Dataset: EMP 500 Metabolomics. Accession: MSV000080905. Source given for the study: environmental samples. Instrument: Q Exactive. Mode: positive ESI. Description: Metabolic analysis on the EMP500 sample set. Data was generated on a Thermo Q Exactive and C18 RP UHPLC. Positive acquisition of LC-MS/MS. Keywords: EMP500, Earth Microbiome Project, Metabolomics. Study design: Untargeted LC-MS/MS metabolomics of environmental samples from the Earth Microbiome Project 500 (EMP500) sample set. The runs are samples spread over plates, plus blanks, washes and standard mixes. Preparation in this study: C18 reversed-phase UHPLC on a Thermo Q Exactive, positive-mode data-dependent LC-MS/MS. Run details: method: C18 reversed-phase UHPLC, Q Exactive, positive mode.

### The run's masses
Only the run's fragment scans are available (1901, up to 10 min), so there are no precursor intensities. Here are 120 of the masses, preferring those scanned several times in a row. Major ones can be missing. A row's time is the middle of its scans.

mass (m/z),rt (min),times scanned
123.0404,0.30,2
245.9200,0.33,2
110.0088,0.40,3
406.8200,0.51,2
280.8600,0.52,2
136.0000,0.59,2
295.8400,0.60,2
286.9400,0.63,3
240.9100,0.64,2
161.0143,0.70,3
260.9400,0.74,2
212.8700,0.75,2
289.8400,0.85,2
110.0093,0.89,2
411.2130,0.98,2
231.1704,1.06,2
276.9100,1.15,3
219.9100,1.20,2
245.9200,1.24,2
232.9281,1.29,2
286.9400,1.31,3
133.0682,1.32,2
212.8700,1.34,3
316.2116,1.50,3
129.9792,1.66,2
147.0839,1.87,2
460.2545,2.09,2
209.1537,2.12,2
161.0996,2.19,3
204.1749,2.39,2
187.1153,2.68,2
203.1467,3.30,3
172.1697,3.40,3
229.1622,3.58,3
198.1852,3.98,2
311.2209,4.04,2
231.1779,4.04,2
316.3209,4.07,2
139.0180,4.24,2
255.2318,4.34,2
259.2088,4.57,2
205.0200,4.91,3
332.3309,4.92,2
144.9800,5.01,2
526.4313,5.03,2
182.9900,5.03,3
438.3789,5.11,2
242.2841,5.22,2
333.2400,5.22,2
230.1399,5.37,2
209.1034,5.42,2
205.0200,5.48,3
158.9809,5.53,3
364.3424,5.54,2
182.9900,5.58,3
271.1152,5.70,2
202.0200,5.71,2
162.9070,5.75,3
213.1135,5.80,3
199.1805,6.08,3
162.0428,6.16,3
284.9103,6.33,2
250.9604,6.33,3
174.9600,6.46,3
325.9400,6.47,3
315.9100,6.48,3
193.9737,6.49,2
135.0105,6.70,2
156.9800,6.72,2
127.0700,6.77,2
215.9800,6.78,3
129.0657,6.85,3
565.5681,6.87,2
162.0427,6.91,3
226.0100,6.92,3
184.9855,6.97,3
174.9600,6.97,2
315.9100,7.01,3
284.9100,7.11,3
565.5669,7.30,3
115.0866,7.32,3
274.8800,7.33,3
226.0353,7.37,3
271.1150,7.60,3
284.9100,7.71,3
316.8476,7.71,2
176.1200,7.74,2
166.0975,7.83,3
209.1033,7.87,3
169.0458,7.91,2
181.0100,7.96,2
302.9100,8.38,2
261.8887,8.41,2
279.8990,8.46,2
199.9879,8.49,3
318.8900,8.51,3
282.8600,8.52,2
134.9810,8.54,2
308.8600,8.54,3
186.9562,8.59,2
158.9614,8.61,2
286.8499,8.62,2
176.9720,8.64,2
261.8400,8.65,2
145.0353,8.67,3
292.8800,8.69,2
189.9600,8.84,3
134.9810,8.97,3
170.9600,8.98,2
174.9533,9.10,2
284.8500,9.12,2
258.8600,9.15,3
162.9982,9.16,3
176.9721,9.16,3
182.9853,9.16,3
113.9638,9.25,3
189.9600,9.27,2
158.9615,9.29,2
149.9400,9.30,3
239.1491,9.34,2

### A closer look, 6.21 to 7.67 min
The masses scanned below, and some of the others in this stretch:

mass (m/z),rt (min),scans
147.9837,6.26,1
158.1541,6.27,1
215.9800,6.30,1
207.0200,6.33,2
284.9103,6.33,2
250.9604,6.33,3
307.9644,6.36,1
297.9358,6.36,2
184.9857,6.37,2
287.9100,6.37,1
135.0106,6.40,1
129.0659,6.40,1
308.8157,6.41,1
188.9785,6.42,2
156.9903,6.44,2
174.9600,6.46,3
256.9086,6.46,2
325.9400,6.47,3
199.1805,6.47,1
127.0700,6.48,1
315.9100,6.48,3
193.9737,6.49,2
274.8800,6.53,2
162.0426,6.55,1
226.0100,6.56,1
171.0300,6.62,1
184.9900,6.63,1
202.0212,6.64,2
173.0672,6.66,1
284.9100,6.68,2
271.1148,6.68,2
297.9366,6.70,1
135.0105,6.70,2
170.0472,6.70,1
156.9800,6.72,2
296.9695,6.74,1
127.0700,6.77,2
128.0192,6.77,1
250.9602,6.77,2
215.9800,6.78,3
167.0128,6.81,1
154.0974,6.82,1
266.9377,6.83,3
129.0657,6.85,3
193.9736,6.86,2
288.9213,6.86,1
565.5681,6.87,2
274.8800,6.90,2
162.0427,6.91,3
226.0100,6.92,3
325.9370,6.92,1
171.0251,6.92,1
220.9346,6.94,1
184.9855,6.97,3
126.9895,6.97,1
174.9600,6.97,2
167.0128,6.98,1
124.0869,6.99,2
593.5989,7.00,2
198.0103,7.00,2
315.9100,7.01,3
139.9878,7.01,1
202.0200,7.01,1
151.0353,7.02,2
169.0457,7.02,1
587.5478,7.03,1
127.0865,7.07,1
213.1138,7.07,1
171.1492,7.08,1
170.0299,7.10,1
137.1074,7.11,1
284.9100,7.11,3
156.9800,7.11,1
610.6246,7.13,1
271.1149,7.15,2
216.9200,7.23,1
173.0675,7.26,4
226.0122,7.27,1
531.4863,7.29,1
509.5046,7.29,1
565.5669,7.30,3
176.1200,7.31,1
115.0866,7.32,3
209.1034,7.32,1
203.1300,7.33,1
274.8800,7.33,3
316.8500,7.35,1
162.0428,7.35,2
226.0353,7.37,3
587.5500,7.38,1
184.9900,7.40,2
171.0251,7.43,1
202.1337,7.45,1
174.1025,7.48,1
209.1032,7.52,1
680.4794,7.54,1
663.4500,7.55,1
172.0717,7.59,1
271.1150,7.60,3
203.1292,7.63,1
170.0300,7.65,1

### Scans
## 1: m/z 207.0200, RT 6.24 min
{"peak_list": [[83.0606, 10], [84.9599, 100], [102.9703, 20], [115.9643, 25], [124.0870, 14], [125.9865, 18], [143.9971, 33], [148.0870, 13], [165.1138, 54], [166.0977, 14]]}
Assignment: Likely calcium adduct ion: CaC8H9NO3+. Confidence 0.66.

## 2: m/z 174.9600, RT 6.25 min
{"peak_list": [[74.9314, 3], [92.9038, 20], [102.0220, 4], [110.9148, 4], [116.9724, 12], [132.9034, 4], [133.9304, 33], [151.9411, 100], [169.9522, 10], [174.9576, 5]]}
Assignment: Likely inorganic or metal-containing ion. Confidence 0.80.

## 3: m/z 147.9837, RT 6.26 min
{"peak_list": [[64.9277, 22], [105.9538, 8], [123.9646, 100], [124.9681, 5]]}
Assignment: Likely inorganic or metal-containing ion. Confidence 0.80.

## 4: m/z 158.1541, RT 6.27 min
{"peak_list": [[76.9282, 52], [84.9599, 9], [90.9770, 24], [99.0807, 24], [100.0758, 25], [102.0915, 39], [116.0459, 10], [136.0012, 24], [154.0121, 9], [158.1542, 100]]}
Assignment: C9H20NO+; most likely C9H19NO as [M+H]+. No structure assigned.

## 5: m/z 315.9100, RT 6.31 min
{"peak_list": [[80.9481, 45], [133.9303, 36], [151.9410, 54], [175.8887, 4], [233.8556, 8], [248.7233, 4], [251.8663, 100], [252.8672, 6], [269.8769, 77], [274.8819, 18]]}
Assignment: Likely inorganic or metal-containing ion. Confidence 0.80.

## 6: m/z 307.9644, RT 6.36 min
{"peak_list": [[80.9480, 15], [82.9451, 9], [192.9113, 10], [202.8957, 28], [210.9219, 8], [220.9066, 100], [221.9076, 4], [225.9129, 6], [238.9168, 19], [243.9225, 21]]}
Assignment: Likely inorganic or metal-containing ion. Confidence 0.80.

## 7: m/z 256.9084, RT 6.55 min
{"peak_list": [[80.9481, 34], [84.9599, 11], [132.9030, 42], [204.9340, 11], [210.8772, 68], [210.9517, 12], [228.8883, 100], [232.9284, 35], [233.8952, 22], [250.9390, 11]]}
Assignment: Likely inorganic or metal-containing ion. Confidence 0.80.

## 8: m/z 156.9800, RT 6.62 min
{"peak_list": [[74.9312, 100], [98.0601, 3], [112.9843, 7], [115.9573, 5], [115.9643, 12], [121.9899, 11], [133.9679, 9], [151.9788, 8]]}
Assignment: Likely inorganic or metal-containing ion. Confidence 0.80.

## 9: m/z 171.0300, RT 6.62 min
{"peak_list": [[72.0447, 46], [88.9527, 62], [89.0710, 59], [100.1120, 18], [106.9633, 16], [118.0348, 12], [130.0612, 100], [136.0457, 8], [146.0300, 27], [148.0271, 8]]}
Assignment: Unassigned.

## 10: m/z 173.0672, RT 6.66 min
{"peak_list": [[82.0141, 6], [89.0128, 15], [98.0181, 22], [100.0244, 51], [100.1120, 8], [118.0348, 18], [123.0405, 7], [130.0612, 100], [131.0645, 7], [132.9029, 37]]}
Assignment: Neutral losses: HNCO to 130.0612.

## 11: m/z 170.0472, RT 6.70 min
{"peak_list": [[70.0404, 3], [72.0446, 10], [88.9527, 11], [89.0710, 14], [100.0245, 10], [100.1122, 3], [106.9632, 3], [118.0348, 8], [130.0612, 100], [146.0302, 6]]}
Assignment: Unknown.

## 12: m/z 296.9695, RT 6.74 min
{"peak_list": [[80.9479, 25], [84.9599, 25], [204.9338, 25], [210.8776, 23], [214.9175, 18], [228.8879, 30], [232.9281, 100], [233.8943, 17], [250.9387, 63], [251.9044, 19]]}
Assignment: Likely inorganic or metal-containing ion. Confidence 0.80.

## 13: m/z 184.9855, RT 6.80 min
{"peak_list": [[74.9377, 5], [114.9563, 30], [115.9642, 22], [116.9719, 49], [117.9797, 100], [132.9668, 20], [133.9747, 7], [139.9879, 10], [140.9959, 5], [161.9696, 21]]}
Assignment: Likely inorganic or metal-containing ion. Confidence 0.80.

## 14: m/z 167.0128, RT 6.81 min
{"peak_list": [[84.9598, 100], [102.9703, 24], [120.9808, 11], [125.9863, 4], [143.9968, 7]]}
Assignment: Likely calcium adduct ion: CaC5H7N2O2+. Confidence 0.89.

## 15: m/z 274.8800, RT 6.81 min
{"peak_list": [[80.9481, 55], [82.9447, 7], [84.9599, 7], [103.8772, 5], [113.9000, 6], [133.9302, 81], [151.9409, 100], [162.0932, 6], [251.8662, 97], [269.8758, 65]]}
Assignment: Likely inorganic or metal-containing ion. Confidence 0.80.

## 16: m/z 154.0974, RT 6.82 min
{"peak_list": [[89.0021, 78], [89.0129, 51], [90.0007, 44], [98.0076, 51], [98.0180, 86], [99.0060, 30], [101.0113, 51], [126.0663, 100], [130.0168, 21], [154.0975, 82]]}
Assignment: C7H12N3O+; most likely C7H11N3O as [M+H]+. No structure assigned. Some main peaks are unassigned, so the spectrum may be mixed.

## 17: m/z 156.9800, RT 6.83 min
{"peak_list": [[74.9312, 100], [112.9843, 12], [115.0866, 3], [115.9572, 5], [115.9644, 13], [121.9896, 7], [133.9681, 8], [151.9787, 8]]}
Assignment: Likely inorganic or metal-containing ion. Confidence 0.80.

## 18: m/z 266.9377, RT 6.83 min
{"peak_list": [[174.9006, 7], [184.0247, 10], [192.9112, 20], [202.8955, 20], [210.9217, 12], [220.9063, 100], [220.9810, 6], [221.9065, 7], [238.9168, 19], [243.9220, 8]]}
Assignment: Likely inorganic or metal-containing ion. Confidence 0.80.

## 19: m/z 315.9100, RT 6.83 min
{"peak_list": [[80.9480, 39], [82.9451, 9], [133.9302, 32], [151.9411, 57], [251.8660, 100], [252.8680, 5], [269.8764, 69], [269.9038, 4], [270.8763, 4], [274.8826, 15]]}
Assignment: Likely inorganic or metal-containing ion. Confidence 0.80.

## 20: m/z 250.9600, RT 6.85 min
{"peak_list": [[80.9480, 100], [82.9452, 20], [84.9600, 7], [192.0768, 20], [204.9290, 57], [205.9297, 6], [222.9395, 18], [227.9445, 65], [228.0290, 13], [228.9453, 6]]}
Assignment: Likely inorganic or metal-containing ion. Confidence 0.80.

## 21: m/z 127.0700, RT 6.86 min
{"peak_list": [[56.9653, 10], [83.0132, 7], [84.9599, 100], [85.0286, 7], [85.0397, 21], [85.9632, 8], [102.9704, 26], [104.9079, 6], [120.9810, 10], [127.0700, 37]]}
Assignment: Not annotated.

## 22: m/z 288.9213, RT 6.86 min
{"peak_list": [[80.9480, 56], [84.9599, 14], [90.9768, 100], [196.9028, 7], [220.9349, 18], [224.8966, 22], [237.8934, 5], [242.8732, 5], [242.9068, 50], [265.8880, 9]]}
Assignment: Likely inorganic or metal-containing ion. Confidence 0.80.

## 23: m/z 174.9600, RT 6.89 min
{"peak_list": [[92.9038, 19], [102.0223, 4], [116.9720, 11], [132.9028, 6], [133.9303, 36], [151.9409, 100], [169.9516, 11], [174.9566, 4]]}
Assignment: Likely inorganic or metal-containing ion. Confidence 0.80.

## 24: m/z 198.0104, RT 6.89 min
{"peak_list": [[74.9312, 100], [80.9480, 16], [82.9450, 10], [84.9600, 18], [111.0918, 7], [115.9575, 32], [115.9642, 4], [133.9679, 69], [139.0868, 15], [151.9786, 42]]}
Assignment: Likely inorganic or metal-containing ion. Confidence 0.80.

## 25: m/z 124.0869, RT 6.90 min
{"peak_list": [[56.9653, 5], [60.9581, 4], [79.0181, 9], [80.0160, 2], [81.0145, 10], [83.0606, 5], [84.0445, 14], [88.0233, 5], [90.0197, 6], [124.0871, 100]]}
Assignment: Ion formula C6H10N3+; adduct and structure open.

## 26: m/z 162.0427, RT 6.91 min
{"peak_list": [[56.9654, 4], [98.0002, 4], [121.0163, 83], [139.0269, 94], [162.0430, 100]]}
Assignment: Ion formula C6H9KN3+; adduct and structure open. This ion alone may not settle the call.

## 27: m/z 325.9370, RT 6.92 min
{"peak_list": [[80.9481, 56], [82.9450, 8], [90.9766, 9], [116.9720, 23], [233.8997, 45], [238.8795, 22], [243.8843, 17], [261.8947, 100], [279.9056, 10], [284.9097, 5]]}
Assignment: Likely inorganic or metal-containing ion. Confidence 0.80.

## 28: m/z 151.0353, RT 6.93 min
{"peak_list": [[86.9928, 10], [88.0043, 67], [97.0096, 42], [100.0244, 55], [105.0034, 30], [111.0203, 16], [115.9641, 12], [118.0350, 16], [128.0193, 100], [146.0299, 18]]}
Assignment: Likely magnesium adduct ion: MgC5H7N2O2+. This scan alone may not settle the call. Confidence 0.80.

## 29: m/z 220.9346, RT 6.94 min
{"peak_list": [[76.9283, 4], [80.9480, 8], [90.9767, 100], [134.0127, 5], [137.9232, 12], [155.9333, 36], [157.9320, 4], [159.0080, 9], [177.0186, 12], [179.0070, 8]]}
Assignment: Likely inorganic or metal-containing ion. Confidence 0.80.

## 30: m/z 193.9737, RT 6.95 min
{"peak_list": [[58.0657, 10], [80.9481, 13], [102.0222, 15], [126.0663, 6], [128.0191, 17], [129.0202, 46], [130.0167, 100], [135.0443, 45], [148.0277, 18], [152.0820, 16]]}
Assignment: Not annotated.

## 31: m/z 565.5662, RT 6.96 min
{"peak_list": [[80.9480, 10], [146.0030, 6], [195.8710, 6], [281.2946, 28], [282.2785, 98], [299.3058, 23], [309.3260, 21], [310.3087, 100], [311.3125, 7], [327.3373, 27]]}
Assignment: Ion formula C36H73N2O2+; adduct and structure open. Confidence 1.00. Likely class: Fatty Acyls.
Annotated peaks: 281.2946: C18H37N2+ | 282.2785: C18H36NO+ | 299.3058: C18H39N2O+ | 309.3260: C20H41N2+ | 327.3373: C20H43N2O+

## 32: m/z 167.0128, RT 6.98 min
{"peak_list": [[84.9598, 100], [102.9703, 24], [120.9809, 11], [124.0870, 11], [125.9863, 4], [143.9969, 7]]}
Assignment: Likely calcium adduct ion: CaC5H7N2O2+. Confidence 0.89.

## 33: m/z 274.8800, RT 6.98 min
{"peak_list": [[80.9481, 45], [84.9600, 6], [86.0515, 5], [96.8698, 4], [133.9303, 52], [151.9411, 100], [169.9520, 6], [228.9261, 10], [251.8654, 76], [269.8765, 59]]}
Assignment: Likely inorganic or metal-containing ion. Confidence 0.80.

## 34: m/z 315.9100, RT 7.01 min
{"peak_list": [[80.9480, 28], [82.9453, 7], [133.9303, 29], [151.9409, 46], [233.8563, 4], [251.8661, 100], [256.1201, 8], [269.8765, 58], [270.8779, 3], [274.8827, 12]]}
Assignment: Likely inorganic or metal-containing ion. Confidence 0.80.

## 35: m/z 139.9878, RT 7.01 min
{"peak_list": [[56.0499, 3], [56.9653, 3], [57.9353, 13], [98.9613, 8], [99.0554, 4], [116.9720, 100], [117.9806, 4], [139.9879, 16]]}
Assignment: Likely inorganic or metal-containing ion. This scan alone may not settle the call. Confidence 0.78.

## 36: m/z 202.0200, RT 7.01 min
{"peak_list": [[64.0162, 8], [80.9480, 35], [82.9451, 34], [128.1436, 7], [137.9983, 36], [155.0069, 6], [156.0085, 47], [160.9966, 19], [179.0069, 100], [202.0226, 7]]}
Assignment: Unassigned.

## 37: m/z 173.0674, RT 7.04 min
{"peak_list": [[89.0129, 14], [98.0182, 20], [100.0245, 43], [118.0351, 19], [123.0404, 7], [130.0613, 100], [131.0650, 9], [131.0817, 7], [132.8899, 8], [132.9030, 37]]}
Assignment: Neutral losses: HNCO to 130.0613.

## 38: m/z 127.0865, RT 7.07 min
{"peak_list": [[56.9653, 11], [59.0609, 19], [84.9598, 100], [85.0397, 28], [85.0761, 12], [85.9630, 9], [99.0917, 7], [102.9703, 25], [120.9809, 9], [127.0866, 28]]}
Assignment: Ion formula C6H11N2O+; adduct and structure open. This scan alone may not settle the call.

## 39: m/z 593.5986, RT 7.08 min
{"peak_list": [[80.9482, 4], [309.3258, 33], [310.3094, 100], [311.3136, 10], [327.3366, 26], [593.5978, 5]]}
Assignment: [M+H]+ of C38H76N2O2; probably CCCCCCCCCCCCCCCCCC(=O)NCCNC(=O)CCCCCCCCCCCCCCCCC or a near isomer. Confidence 0.75.
Annotated peaks: 309.3258: C20H41N2+ | 310.3094: C20H40NO+ | 327.3366: C20H43N2O+ | 593.5978: C38H77N2O2+ (precursor)

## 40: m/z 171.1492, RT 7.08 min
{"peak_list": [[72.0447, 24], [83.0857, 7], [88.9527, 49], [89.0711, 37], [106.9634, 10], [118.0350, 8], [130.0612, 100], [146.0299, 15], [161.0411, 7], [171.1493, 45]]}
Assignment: Ion formula C9H19N2O+; adduct and structure open. This scan alone may not settle the call. Some main peaks are unassigned, so the spectrum may be mixed.

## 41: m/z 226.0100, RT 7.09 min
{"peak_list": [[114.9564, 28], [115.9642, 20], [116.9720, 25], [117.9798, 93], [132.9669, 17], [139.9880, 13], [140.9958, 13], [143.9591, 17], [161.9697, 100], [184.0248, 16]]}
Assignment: Likely inorganic or metal-containing ion. Confidence 0.80.

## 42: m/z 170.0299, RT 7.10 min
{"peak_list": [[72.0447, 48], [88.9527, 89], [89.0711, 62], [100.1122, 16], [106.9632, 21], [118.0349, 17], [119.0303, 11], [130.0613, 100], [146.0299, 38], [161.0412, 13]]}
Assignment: Unknown.

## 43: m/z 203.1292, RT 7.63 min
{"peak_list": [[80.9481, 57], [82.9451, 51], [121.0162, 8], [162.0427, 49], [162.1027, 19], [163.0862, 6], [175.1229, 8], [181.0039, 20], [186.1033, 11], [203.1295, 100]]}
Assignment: Ion formula probably C11H15N4+. The call may need more than this one scan.

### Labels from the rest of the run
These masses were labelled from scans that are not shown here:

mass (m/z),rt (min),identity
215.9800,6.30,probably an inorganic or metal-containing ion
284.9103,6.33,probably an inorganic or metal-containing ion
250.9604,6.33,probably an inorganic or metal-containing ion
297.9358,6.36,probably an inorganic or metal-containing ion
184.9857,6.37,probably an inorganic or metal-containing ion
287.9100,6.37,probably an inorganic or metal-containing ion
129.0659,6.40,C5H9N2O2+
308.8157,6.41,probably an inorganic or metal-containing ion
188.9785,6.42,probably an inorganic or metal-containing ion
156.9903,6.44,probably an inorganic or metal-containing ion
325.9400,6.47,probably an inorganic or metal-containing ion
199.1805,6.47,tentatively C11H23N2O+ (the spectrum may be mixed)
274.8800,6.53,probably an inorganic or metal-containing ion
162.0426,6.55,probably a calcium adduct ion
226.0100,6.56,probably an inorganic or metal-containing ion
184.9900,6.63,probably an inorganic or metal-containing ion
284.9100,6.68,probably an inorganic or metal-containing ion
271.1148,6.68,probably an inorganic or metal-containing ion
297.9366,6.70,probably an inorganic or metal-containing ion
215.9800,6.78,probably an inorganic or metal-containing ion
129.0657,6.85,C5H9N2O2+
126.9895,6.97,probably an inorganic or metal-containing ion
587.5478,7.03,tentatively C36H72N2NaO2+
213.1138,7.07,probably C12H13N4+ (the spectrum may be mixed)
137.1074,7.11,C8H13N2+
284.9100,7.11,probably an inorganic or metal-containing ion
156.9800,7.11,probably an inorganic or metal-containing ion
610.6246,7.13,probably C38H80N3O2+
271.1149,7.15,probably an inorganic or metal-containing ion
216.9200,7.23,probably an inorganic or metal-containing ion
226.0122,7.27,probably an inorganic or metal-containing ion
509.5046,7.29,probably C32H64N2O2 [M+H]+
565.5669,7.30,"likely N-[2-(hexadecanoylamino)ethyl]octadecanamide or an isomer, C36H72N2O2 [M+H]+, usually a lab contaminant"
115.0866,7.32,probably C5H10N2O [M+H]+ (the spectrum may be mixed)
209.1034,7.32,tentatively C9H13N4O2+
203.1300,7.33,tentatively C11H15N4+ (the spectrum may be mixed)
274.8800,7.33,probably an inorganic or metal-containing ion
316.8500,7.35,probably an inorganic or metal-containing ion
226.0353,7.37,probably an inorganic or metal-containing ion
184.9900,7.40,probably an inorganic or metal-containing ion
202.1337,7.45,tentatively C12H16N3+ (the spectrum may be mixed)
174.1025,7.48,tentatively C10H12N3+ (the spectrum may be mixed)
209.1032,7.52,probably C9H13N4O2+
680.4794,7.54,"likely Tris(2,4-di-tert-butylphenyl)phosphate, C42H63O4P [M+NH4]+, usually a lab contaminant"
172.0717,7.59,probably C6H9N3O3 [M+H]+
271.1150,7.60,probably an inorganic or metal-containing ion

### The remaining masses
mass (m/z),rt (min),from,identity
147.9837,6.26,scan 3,probably an inorganic or metal-containing ion
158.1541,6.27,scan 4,probably C9H19NO [M+H]+
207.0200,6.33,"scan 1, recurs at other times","probably a calcium adduct ion (perhaps background, or a peak's tail)"
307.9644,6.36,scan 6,probably an inorganic or metal-containing ion
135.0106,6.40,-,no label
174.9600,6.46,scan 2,probably an inorganic or metal-containing ion
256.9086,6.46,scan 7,probably an inorganic or metal-containing ion
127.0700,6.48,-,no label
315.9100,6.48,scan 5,probably an inorganic or metal-containing ion
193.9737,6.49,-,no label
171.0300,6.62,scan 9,no label
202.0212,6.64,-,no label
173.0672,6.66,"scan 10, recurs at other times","no label (perhaps background, or a peak's tail)"
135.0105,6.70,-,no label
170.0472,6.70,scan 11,no label
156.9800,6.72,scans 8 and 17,probably an inorganic or metal-containing ion
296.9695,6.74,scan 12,probably an inorganic or metal-containing ion
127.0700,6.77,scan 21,no label
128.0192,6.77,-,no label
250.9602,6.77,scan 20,probably an inorganic or metal-containing ion
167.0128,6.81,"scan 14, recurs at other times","probably a calcium adduct ion (perhaps background, or a peak's tail)"
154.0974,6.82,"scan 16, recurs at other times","probably C7H11N3O [M+H]+ (the spectrum may be mixed) (perhaps background, or a peak's tail)"
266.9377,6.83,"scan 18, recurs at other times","probably an inorganic or metal-containing ion (perhaps background, or a peak's tail)"
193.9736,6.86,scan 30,no label
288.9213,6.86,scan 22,probably an inorganic or metal-containing ion
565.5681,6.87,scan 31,C36H73N2O2+
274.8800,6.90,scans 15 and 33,probably an inorganic or metal-containing ion
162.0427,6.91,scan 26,probably C6H9KN3+
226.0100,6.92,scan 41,probably an inorganic or metal-containing ion
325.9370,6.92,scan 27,probably an inorganic or metal-containing ion
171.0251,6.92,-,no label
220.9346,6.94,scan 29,probably an inorganic or metal-containing ion
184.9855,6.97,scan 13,probably an inorganic or metal-containing ion
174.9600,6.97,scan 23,probably an inorganic or metal-containing ion
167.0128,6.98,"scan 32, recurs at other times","probably a calcium adduct ion (perhaps background, or a peak's tail)"
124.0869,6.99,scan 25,probably C6H10N3+
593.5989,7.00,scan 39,"likely CCCCCCCCCCCCCCCCCC(=O)NCCNC(=O)CCCCCCCCCCCCCCCCC or an isomer, C38H76N2O2 [M+H]+, usually a lab contaminant"
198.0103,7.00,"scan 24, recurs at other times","probably an inorganic or metal-containing ion (perhaps background, or a peak's tail)"
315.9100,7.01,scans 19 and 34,probably an inorganic or metal-containing ion
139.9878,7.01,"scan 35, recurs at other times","probably an inorganic or metal-containing ion (perhaps background, or a peak's tail)"
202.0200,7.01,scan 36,no label
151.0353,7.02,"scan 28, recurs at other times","probably a magnesium adduct ion (perhaps background, or a peak's tail)"
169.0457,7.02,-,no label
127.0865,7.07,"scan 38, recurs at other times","probably C6H11N2O+ (perhaps background, or a peak's tail)"
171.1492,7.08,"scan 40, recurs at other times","probably C9H19N2O+ (the spectrum may be mixed) (perhaps background, or a peak's tail)"
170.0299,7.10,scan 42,no label
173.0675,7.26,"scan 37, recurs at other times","no label (perhaps background, or a peak's tail)"
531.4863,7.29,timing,probably [M+Na]+ of the molecule that gives 509.5046 (C32H64N2O2)
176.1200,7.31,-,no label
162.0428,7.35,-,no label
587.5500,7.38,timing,"probably [M+Na]+ of the molecule that gives 565.5669 (likely N-[2-(hexadecanoylamino)ethyl]octadecanamide or an isomer), usually a lab contaminant"
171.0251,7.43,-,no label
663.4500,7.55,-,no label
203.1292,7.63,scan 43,tentatively C11H15N4+
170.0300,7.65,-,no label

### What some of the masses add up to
- At 7.29 min, 2 masses probably come from one molecule, C32H64N2O2: 509.5046 [M+H]+ and 531.4863 [M+Na]+.
- At 7.30 min, 2 masses probably come from one molecule, likely N-[2-(hexadecanoylamino)ethyl]octadecanamide or an isomer (C36H72N2O2), usually a lab contaminant: 565.5669 [M+H]+ and 587.5500 [M+Na]+.